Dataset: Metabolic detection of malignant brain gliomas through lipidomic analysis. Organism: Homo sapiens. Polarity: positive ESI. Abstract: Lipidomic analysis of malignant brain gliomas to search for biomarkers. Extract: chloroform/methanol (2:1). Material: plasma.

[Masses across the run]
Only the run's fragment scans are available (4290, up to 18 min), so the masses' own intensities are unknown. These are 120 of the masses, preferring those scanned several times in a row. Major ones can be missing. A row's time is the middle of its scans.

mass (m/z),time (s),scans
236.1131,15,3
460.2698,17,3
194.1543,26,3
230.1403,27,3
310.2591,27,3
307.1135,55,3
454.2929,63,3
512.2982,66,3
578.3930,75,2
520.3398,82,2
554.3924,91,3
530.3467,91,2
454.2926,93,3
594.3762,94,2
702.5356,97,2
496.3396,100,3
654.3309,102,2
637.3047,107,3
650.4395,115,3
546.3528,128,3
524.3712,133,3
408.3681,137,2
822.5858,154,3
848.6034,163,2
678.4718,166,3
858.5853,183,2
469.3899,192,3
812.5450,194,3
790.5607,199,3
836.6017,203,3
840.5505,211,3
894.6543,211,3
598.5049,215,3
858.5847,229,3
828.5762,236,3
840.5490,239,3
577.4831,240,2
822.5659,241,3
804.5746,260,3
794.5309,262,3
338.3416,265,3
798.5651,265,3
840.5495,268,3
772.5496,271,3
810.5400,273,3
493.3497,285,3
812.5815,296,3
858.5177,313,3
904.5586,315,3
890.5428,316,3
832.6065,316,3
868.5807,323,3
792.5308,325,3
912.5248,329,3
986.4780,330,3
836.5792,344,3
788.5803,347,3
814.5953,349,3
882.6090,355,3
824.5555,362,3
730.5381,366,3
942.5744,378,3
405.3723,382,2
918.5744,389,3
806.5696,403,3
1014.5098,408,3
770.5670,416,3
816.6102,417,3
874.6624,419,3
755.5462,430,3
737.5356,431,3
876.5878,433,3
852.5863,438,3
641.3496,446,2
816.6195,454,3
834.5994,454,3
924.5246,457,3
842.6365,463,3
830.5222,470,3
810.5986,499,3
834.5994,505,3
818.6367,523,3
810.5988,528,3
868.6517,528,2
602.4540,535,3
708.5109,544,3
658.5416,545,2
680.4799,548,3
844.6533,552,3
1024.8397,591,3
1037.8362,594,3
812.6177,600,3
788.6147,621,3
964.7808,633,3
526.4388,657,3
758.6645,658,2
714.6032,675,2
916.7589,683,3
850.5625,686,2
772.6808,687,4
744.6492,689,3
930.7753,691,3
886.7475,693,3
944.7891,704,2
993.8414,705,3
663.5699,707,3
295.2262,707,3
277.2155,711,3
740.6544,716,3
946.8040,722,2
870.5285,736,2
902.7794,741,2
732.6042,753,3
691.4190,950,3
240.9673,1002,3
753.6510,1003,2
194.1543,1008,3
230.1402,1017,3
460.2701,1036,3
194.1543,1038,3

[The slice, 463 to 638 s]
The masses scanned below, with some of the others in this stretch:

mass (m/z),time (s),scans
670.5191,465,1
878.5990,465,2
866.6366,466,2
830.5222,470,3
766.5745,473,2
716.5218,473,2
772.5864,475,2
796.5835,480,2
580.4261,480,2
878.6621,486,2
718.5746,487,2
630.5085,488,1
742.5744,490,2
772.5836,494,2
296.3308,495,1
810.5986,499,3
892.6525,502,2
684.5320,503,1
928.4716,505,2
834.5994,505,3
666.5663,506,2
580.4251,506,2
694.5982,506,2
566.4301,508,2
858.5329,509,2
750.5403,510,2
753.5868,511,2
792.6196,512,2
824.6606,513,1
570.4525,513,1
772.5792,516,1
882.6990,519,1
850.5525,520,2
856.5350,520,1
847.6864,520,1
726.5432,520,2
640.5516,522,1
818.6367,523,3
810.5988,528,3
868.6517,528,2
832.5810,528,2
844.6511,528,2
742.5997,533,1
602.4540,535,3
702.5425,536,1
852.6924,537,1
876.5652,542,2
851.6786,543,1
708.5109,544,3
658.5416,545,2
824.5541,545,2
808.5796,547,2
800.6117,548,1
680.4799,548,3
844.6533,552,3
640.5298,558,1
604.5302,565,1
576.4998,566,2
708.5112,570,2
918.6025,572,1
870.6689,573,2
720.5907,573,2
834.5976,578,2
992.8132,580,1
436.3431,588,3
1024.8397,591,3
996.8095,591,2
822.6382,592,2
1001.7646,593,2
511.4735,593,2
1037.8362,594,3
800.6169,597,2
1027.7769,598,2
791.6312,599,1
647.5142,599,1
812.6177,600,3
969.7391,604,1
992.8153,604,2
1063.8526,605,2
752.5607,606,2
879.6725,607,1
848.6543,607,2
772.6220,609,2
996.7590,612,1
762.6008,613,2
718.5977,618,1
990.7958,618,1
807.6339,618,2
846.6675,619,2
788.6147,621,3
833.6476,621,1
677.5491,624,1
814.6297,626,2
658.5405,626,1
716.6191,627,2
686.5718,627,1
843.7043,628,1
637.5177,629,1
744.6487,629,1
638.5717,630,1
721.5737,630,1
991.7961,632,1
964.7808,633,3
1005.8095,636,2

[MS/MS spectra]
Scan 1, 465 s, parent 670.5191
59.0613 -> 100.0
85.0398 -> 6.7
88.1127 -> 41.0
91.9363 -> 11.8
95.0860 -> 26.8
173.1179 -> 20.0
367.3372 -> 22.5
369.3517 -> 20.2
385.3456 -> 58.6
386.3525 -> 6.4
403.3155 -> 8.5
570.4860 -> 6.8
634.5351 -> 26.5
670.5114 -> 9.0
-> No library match. Formula: undetermined. Small ions: 95.0860 C7H11+, 88.1127 C5H14N+, 85.0398 C3H5N2O+, 59.0613 C2H7N2+.

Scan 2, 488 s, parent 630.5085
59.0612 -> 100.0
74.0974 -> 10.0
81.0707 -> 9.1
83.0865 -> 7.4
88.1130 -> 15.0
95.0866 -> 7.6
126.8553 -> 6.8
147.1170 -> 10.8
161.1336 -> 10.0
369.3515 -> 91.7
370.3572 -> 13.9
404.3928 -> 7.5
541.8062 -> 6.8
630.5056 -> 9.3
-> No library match. Formula: undetermined. Small ions: 161.1336 C12H17+, 147.1170 C11H15+, 95.0866 C7H11+, 88.1130 C5H14N+, 83.0865 C6H11+, 81.0707 C6H9+, 74.0974 C4H12N+, 59.0612 C2H7N2+.

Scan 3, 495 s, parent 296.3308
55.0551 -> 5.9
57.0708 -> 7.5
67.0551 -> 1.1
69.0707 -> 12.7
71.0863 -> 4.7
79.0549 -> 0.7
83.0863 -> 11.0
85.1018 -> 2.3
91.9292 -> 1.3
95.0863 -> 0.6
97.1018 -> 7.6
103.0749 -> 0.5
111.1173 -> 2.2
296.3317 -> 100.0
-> The ion is C20H42N+.
Peak formulas, by exact mass:
- 296.3317 C20H42N+ precursor
- 111.1173 C8H15+
- 97.1018 C7H13+
- 95.0863 C7H11+
- 85.1018 C6H13+
- 83.0863 C6H11+
- 71.0863 C5H11+
- 69.0707 C5H9+
- 67.0551 C5H7+
- 57.0708 C4H9+
- 55.0551 C4H7+

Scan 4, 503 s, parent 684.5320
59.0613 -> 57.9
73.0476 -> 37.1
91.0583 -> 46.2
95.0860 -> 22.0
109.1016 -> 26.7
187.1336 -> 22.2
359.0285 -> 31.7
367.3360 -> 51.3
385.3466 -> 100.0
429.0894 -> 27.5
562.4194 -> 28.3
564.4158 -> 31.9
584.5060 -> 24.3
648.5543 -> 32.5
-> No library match. Formula: undetermined. Small ions: 109.1016 C8H13+, 95.0860 C7H11+, 59.0613 C2H7N2+.

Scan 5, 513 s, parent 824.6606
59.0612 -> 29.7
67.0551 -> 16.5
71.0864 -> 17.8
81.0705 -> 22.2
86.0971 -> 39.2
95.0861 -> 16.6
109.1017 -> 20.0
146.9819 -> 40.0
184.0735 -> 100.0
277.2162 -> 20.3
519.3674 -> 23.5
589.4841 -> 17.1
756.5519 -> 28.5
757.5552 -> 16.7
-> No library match. Formula: undetermined. Small ions: 109.1017 C8H13+, 95.0861 C7H11+, 86.0971 C5H12N+, 81.0705 C6H9+, 71.0864 C5H11+, 67.0551 C5H7+, 59.0612 C2H7N2+.

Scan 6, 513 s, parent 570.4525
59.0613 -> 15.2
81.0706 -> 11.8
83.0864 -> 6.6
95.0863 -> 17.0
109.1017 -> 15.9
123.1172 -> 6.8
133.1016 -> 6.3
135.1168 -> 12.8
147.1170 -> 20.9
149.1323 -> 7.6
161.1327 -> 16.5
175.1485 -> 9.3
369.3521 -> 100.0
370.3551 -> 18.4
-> Formula only (level 4): C36H59NO4, [M+H]+.
Peak formulas, by exact mass:
- 369.3521 C27H45+
- 175.1485 C13H19+
- 161.1327 C12H17+
- 149.1323 C11H17+
- 147.1170 C11H15+
- 135.1168 C10H15+
- 133.1016 C10H13+
- 123.1172 C9H15+
- 109.1017 C8H13+
- 95.0863 C7H11+
- 83.0864 C6H11+
- 81.0706 C6H9+

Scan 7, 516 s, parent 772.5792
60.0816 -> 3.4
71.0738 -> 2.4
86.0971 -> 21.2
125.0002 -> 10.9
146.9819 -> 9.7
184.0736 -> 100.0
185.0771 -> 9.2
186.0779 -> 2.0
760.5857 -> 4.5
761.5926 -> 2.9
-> Best ion formula, uncertain: C43H83NO8P+.
Peak formulas, by exact mass:
- 125.0002 C2H6O4P+
- 86.0971 C5H12N+

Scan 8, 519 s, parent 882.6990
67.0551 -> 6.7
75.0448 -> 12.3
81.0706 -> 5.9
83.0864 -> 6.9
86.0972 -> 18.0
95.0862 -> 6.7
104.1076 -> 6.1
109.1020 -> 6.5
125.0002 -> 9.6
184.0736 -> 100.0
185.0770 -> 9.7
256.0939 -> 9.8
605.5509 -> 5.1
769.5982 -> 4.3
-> Best ion formula, uncertain: C51H97NO8P+.
Peak formulas, by exact mass:
- 769.5982 C48H82O5P+
- 605.5509 C39H73O4+
- 256.0939 C8H19NO6P+
- 125.0002 C2H6O4P+
- 109.1020 C8H13+
- 104.1076 C5H14NO+
- 95.0862 C7H11+
- 86.0972 C5H12N+
- 83.0864 C6H11+
- 81.0706 C6H9+
- 75.0448 C3H7O2+
- 67.0551 C5H7+

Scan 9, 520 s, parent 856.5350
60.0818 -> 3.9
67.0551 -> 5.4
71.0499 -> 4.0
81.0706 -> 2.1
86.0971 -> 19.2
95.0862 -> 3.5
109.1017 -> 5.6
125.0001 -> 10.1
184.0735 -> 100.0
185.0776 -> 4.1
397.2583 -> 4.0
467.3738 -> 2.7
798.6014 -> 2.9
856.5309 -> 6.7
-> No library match. Formula: undetermined. Small ions: 109.1017 C8H13+, 86.0971 C5H12N+, 67.0551 C5H7+.

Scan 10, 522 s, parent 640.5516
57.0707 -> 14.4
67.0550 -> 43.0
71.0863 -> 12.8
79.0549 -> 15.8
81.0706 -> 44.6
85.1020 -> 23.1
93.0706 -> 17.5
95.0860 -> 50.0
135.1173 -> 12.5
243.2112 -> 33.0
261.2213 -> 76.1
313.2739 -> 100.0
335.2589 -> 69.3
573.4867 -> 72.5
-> Best ion formula, uncertain: C38H74NO6+.
Peak formulas, by exact mass:
- 573.4867 C37H65O4+
- 335.2589 C21H35O3+
- 313.2739 C19H37O3+
- 261.2213 C18H29O+
- 243.2112 C18H27+
- 135.1173 C10H15+
- 95.0860 C7H11+
- 93.0706 C7H9+
- 85.1020 C6H13+
- 81.0706 C6H9+
- 79.0549 C6H7+
- 71.0863 C5H11+
- 67.0550 C5H7+
- 57.0707 C4H9+

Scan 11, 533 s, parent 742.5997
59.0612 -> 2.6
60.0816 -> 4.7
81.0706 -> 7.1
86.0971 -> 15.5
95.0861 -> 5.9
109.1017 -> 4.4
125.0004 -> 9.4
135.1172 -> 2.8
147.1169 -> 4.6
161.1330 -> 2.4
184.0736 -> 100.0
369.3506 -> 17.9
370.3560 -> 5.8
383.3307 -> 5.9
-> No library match. Formula: undetermined. Small ions: 95.0861 C7H11+, 86.0971 C5H12N+, 81.0706 C6H9+.

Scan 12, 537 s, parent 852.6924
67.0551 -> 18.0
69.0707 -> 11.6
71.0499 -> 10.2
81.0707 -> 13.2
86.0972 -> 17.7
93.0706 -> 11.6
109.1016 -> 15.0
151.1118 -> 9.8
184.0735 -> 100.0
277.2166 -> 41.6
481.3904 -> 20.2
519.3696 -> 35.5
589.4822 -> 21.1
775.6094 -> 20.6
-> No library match. Formula: undetermined. Small ions: 109.1016 C8H13+, 93.0706 C7H9+, 86.0972 C5H12N+, 81.0707 C6H9+, 71.0499 C4H7O+, 69.0707 C5H9+, 67.0551 C5H7+.

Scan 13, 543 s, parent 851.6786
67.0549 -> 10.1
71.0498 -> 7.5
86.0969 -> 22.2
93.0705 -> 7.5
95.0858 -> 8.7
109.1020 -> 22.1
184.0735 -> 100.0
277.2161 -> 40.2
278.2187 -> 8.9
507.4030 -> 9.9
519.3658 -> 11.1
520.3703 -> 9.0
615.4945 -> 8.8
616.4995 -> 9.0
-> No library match. Formula: undetermined. Small ions: 109.1020 C8H13+, 95.0858 C7H11+, 93.0705 C7H9+, 86.0969 C5H12N+, 67.0549 C5H7+.

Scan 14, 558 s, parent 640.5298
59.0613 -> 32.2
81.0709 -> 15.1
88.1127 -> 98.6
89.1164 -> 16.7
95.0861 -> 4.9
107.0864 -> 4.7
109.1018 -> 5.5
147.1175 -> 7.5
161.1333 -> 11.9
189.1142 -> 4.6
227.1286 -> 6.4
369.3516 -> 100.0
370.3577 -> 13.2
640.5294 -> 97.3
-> The ion is C41H70NO4+.
Peak formulas, by exact mass:
- 640.5294 C41H70NO4+ precursor
- 369.3516 C27H45+
- 227.1286 C12H19O4+
- 189.1142 C9H17O4+
- 161.1333 C12H17+
- 147.1175 C11H15+
- 109.1018 C8H13+
- 107.0864 C8H11+
- 95.0861 C7H11+
- 81.0709 C6H9+

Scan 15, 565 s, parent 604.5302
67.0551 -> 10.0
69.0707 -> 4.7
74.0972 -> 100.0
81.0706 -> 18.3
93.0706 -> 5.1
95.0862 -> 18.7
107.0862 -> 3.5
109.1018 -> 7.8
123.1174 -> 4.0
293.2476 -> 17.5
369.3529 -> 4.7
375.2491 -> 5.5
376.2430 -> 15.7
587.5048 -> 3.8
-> Best ion formula, uncertain: C38H70NO4+.
Peak formulas, by exact mass:
- 369.3529 C27H45+
- 293.2476 C19H33O2+
- 123.1174 C9H15+
- 109.1018 C8H13+
- 95.0862 C7H11+
- 93.0706 C7H9+
- 81.0706 C6H9+
- 74.0972 C4H12N+
- 69.0707 C5H9+
- 67.0551 C5H7+

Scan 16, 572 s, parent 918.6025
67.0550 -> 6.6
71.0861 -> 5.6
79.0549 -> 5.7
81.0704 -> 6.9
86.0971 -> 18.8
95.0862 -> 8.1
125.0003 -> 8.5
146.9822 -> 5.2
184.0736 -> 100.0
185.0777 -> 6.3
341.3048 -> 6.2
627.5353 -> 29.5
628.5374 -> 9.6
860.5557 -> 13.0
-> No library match. Formula: undetermined. Small ions: 95.0862 C7H11+, 86.0971 C5H12N+, 81.0704 C6H9+, 79.0549 C6H7+, 71.0861 C5H11+, 67.0550 C5H7+.

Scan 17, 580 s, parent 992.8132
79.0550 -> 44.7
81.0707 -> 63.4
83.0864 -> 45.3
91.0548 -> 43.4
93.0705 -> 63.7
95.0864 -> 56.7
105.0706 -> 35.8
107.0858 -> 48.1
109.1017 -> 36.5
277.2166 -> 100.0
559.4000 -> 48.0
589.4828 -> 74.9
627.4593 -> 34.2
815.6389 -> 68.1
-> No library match. Formula: undetermined. Small ions: 109.1017 C8H13+, 107.0858 C8H11+, 105.0706 C8H9+, 95.0864 C7H11+, 93.0705 C7H9+, 91.0548 C7H7+, 83.0864 C6H11+, 81.0707 C6H9+, 79.0550 C6H7+.

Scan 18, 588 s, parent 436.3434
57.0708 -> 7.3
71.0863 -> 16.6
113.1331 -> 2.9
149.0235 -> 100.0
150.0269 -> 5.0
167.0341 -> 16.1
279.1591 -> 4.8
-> Likely formula C26H42O4 ([M+NH4]+, ion C26H46NO4+).
Candidates for C26H42O4 [M+NH4]+, with the chance of each:
- Dinonyl phthalate, CCCCCCCCCOC(=O)c1ccccc1C(=O)OCCCCCCCCC, p=11%
- Octyl decyl phthalate, CCCCCCCCCCOC(=O)c1ccccc1C(=O)OCCCCCCCC, p=5%
- 1-O-heptyl 2-O-undecyl benzene-1,2-dicarboxylate, CCCCCCCCCCCOC(=O)c1ccccc1C(=O)OCCCCCCC, p=4%
- bis(2-ethylheptyl) benzene-1,2-dicarboxylate, CCCCCC(CC)COC(=O)c1ccccc1C(=O)OCC(CC)CCCCC, p=3%
- none of these, p=77%
Peak formulas, by exact mass:
- 279.1591 C16H23O4+
- 167.0341 C8H7O4+
- 149.0235 C8H5O3+
- 71.0863 C5H11+
- 57.0708 C4H9+

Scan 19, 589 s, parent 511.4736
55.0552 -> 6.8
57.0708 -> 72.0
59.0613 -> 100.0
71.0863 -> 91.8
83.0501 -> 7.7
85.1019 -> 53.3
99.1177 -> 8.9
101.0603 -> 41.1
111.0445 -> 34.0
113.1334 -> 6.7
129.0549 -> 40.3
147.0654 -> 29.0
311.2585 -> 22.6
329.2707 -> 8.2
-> The ion is C32H63O4+. Class: Fatty Acyls.
Peak formulas, by exact mass:
- 329.2707 C19H37O4+
- 311.2585 C19H35O3+
- 147.0654 C6H11O4+
- 129.0549 C6H9O3+
- 113.1334 C8H17+
- 111.0445 C6H7O2+
- 101.0603 C5H9O2+
- 99.1177 C7H15+
- 85.1019 C6H13+
- 83.0501 C5H7O+
- 71.0863 C5H11+
- 57.0708 C4H9+
- 55.0552 C4H7+

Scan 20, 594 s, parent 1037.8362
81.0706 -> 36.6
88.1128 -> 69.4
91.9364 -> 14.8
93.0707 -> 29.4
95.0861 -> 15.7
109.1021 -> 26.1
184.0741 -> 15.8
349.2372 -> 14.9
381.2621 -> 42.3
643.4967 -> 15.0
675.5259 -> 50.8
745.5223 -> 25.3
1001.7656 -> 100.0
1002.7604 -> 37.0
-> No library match. Formula: undetermined. Small ions: 109.1021 C8H13+, 95.0861 C7H11+, 93.0707 C7H9+, 88.1128 C5H14N+, 81.0706 C6H9+.

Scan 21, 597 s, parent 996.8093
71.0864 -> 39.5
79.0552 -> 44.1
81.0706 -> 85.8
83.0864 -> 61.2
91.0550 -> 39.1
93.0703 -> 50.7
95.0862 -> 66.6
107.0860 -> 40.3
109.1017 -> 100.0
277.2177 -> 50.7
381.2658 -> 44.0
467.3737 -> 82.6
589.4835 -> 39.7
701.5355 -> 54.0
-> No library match. Formula: undetermined. Small ions: 109.1017 C8H13+, 107.0860 C8H11+, 95.0862 C7H11+, 93.0703 C7H9+, 91.0550 C7H7+, 83.0864 C6H11+, 81.0706 C6H9+, 79.0552 C6H7+, 71.0864 C5H11+.

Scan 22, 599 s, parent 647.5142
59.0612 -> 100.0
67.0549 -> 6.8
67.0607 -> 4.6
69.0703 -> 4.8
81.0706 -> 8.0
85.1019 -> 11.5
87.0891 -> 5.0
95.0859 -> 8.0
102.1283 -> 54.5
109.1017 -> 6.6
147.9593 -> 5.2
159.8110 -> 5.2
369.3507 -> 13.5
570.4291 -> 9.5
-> Likely formula C35H71N2O6P ([M+H]+, ion C35H72N2O6P+). A better scan would help confirm this.
Peak formulas, by exact mass:
- 570.4291 C32H61NO5P+
- 369.3507 C22H45N2O2+
- 109.1017 C8H13+
- 102.1283 C6H16N+
- 95.0859 C7H11+
- 85.1019 C6H13+
- 81.0706 C6H9+
- 69.0703 C5H9+
- 67.0549 C5H7+
- 59.0612 C2H7N2+

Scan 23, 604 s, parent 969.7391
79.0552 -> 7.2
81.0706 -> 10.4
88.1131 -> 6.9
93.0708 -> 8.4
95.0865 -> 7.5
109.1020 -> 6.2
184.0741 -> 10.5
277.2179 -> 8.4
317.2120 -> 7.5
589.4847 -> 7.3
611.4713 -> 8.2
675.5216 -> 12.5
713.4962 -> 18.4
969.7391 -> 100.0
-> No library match. Formula: undetermined. Small ions: 109.1020 C8H13+, 95.0865 C7H11+, 93.0708 C7H9+, 88.1131 C5H14N+, 81.0706 C6H9+, 79.0552 C6H7+.

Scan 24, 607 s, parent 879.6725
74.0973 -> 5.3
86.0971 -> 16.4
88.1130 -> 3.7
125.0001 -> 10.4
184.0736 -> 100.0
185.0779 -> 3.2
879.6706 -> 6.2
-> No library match. Formula: undetermined. Small ions: 86.0971 C5H12N+, 74.0973 C4H12N+.

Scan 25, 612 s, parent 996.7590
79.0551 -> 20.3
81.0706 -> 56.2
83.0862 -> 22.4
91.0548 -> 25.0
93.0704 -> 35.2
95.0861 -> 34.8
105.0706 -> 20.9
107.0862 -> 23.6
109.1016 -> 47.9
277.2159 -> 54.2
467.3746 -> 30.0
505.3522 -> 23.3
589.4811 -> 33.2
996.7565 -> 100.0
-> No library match. Formula: undetermined. Small ions: 109.1016 C8H13+, 107.0862 C8H11+, 105.0706 C8H9+, 95.0861 C7H11+, 93.0704 C7H9+, 91.0548 C7H7+, 83.0862 C6H11+, 81.0706 C6H9+, 79.0551 C6H7+.

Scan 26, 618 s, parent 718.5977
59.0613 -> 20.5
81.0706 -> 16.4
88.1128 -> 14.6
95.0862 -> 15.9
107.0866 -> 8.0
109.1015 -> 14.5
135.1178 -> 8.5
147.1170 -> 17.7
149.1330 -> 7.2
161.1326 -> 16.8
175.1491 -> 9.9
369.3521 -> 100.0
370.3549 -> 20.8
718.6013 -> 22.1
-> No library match. Formula: undetermined. Small ions: 161.1326 C12H17+, 149.1330 C11H17+, 147.1170 C11H15+, 135.1178 C10H15+, 109.1015 C8H13+, 107.0866 C8H11+, 95.0862 C7H11+, 88.1128 C5H14N+, 81.0706 C6H9+, 59.0613 C2H7N2+.

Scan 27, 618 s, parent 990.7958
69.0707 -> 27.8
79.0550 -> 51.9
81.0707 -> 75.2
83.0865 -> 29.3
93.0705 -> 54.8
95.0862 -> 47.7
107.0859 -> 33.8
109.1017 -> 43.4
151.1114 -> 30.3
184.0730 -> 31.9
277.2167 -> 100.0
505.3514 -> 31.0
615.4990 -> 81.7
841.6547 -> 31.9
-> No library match. Formula: undetermined. Small ions: 109.1017 C8H13+, 107.0859 C8H11+, 95.0862 C7H11+, 93.0705 C7H9+, 83.0865 C6H11+, 81.0707 C6H9+, 79.0550 C6H7+, 69.0707 C5H9+.

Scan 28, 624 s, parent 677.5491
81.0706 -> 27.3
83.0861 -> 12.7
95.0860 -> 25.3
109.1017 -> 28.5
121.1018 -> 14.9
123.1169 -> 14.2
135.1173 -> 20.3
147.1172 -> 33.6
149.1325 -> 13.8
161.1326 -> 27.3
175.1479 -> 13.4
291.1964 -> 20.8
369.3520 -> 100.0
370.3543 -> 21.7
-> Best ion formula, uncertain: C41H74NO6+.

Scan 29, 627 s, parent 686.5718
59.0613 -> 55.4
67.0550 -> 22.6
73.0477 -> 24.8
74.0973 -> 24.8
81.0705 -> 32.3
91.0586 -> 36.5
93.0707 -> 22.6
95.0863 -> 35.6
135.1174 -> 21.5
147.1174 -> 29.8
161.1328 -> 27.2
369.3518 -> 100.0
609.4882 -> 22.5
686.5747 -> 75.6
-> Best ion formula, uncertain: C43H76NO5+.
Peak formulas, by exact mass:
- 686.5747 C43H76NO5+ precursor
- 609.4882 C40H65O4+
- 369.3518 C27H45+
- 161.1328 C12H17+
- 147.1174 C11H15+
- 135.1174 C10H15+
- 95.0863 C7H11+
- 93.0707 C7H9+
- 81.0705 C6H9+
- 67.0550 C5H7+

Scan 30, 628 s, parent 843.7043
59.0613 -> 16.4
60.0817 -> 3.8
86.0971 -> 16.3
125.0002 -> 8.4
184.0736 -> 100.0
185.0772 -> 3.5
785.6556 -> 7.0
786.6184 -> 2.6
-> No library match. Formula: undetermined. Small ions: 86.0971 C5H12N+, 59.0613 C2H7N2+.

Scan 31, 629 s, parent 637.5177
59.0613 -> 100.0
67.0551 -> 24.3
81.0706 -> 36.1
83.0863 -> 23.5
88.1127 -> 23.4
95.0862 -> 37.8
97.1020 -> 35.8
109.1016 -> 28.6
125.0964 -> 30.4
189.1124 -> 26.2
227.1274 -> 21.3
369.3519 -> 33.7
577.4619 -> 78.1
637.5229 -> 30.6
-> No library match. Formula: undetermined. Small ions: 109.1016 C8H13+, 97.1020 C7H13+, 95.0862 C7H11+, 88.1127 C5H14N+, 83.0863 C6H11+, 81.0706 C6H9+, 67.0551 C5H7+, 59.0613 C2H7N2+.

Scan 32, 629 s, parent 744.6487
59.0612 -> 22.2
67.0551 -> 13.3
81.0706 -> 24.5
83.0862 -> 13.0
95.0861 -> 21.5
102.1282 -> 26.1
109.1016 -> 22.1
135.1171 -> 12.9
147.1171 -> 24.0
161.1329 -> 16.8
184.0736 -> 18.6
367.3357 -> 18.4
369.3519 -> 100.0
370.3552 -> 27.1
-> Best ion formula, uncertain: C47H86NO5+.
Peak formulas, by exact mass:
- 369.3519 C27H45+
- 367.3357 C27H43+
- 161.1329 C12H17+
- 147.1171 C11H15+
- 135.1171 C10H15+
- 109.1016 C8H13+
- 95.0861 C7H11+
- 83.0862 C6H11+
- 81.0706 C6H9+
- 67.0551 C5H7+

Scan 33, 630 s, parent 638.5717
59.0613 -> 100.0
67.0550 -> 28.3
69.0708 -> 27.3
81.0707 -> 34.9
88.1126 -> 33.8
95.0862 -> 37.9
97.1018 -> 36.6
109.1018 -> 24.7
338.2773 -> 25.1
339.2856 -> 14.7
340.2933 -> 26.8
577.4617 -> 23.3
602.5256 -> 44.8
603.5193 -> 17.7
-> The ion is C39H76NO5+.
Peak formulas, by exact mass:
- 602.5256 C39H70O4+•
- 109.1018 C8H13+
- 97.1018 C7H13+
- 95.0862 C7H11+
- 81.0707 C6H9+
- 69.0708 C5H9+
- 67.0550 C5H7+

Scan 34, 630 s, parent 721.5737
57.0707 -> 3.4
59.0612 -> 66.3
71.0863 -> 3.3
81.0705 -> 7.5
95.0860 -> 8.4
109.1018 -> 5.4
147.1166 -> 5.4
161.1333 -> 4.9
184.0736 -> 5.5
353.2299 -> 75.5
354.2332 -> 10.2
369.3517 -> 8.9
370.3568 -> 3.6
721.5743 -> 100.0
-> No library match. Formula candidates: C42H77N2O7+ 0.11. Small ions: 161.1333 C12H17+, 109.1018 C8H13+, 95.0860 C7H11+, 81.0705 C6H9+, 59.0612 C2H7N2+.

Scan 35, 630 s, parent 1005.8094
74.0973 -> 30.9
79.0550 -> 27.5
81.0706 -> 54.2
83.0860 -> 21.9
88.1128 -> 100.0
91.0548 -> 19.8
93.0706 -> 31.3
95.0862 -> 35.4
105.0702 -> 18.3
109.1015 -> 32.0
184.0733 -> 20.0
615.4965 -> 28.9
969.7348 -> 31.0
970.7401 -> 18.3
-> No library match. Formula: undetermined. Small ions: 109.1015 C8H13+, 105.0702 C8H9+, 95.0862 C7H11+, 93.0706 C7H9+, 91.0548 C7H7+, 88.1128 C5H14N+, 83.0860 C6H11+, 81.0706 C6H9+, 79.0550 C6H7+, 74.0973 C4H12N+.

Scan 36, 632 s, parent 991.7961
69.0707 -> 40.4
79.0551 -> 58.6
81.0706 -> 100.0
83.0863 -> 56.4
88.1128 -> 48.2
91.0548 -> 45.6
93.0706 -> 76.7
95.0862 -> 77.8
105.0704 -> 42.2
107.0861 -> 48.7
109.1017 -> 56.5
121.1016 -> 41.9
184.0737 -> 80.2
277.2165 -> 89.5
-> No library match. Formula: undetermined. Small ions: 121.1016 C9H13+, 109.1017 C8H13+, 107.0861 C8H11+, 105.0704 C8H9+, 95.0862 C7H11+, 93.0706 C7H9+, 91.0548 C7H7+, 88.1128 C5H14N+, 83.0863 C6H11+, 81.0706 C6H9+, 79.0551 C6H7+, 69.0707 C5H9+.

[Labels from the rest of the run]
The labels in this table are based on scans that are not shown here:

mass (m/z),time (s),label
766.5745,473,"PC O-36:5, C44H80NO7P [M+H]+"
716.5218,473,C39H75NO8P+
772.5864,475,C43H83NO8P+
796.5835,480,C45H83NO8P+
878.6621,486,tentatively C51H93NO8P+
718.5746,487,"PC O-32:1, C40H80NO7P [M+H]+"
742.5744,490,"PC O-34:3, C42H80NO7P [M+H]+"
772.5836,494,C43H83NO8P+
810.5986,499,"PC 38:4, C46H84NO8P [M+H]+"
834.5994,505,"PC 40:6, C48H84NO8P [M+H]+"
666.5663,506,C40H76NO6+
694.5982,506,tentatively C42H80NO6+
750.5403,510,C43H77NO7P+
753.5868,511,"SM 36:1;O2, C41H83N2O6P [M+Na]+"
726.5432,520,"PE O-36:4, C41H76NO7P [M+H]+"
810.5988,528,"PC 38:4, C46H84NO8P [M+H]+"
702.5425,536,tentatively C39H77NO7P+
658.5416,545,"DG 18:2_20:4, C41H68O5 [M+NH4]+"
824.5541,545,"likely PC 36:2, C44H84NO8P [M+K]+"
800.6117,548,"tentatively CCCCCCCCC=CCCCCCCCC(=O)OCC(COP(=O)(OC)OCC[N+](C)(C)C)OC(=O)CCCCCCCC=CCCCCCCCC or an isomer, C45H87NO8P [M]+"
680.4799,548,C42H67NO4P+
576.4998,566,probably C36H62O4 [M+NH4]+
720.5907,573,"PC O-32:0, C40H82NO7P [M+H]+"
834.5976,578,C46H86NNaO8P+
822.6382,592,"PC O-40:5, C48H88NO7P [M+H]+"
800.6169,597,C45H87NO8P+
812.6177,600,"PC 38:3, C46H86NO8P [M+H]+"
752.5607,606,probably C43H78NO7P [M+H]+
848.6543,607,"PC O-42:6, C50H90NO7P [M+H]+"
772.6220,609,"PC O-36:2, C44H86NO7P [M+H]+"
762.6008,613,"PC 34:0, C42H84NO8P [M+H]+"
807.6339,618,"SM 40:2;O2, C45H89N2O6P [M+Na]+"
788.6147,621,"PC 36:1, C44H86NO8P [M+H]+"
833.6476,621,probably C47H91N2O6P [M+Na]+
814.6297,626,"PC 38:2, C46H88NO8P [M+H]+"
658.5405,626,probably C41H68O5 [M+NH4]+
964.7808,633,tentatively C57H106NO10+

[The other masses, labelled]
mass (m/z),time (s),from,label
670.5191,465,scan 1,unassigned
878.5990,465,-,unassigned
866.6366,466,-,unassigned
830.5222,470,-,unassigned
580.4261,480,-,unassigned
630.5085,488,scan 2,unassigned
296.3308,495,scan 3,C20H42N+
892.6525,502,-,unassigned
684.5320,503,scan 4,unassigned
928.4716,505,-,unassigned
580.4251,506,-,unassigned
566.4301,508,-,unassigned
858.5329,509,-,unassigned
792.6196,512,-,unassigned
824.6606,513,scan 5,unassigned
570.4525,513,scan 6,probably C36H59NO4 [M+H]+
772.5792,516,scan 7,tentatively C43H83NO8P+
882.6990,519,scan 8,tentatively C51H97NO8P+
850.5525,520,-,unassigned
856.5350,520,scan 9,unassigned
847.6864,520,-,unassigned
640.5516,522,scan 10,tentatively C38H74NO6+
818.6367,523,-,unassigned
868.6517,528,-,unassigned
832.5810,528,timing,probably [M+Na]+ of the molecule that gives 810.5988 (PC 38:4)
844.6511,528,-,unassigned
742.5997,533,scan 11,unassigned
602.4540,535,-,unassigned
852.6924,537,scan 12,unassigned
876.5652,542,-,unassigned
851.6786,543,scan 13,unassigned
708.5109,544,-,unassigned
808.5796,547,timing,probably [M+Na]+ of the molecule that gives 824.5541 (likely PC 36:2)
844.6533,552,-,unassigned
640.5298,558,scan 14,C41H70NO4+
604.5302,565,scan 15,tentatively C38H70NO4+
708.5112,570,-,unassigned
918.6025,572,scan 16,unassigned
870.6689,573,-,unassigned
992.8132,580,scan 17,unassigned
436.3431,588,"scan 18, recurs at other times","probably C26H42O4 [M+NH4]+ (perhaps background, or a peak's tail)"
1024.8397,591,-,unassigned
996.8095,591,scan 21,unassigned
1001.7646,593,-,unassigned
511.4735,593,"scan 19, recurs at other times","C32H63O4+ (perhaps background, or a peak's tail)"
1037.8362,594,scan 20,unassigned
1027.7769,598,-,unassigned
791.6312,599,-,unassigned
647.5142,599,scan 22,probably C35H71N2O6P [M+H]+
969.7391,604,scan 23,unassigned
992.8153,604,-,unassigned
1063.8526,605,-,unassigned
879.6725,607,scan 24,unassigned
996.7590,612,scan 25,unassigned
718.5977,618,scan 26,unassigned
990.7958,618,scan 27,unassigned
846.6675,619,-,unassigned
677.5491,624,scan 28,perhaps an isotope peak of C41H74NO6+
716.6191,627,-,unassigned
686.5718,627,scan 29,tentatively C43H76NO5+
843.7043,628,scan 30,unassigned
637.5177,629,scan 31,unassigned
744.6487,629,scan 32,tentatively C47H86NO5+
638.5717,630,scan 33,C39H76NO5+
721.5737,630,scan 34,unassigned
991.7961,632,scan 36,unassigned
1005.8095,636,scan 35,unassigned

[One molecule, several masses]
- At 528 s, 2 masses probably come from one molecule, PC 38:4 (C46H84NO8P): 810.5988 [M+H]+ and 832.5810 [M+Na]+.
- At 545 s, 2 masses probably come from one molecule, likely PC 36:2 (C44H84NO8P): 824.5541 [M+K]+ and 808.5796 [M+Na]+.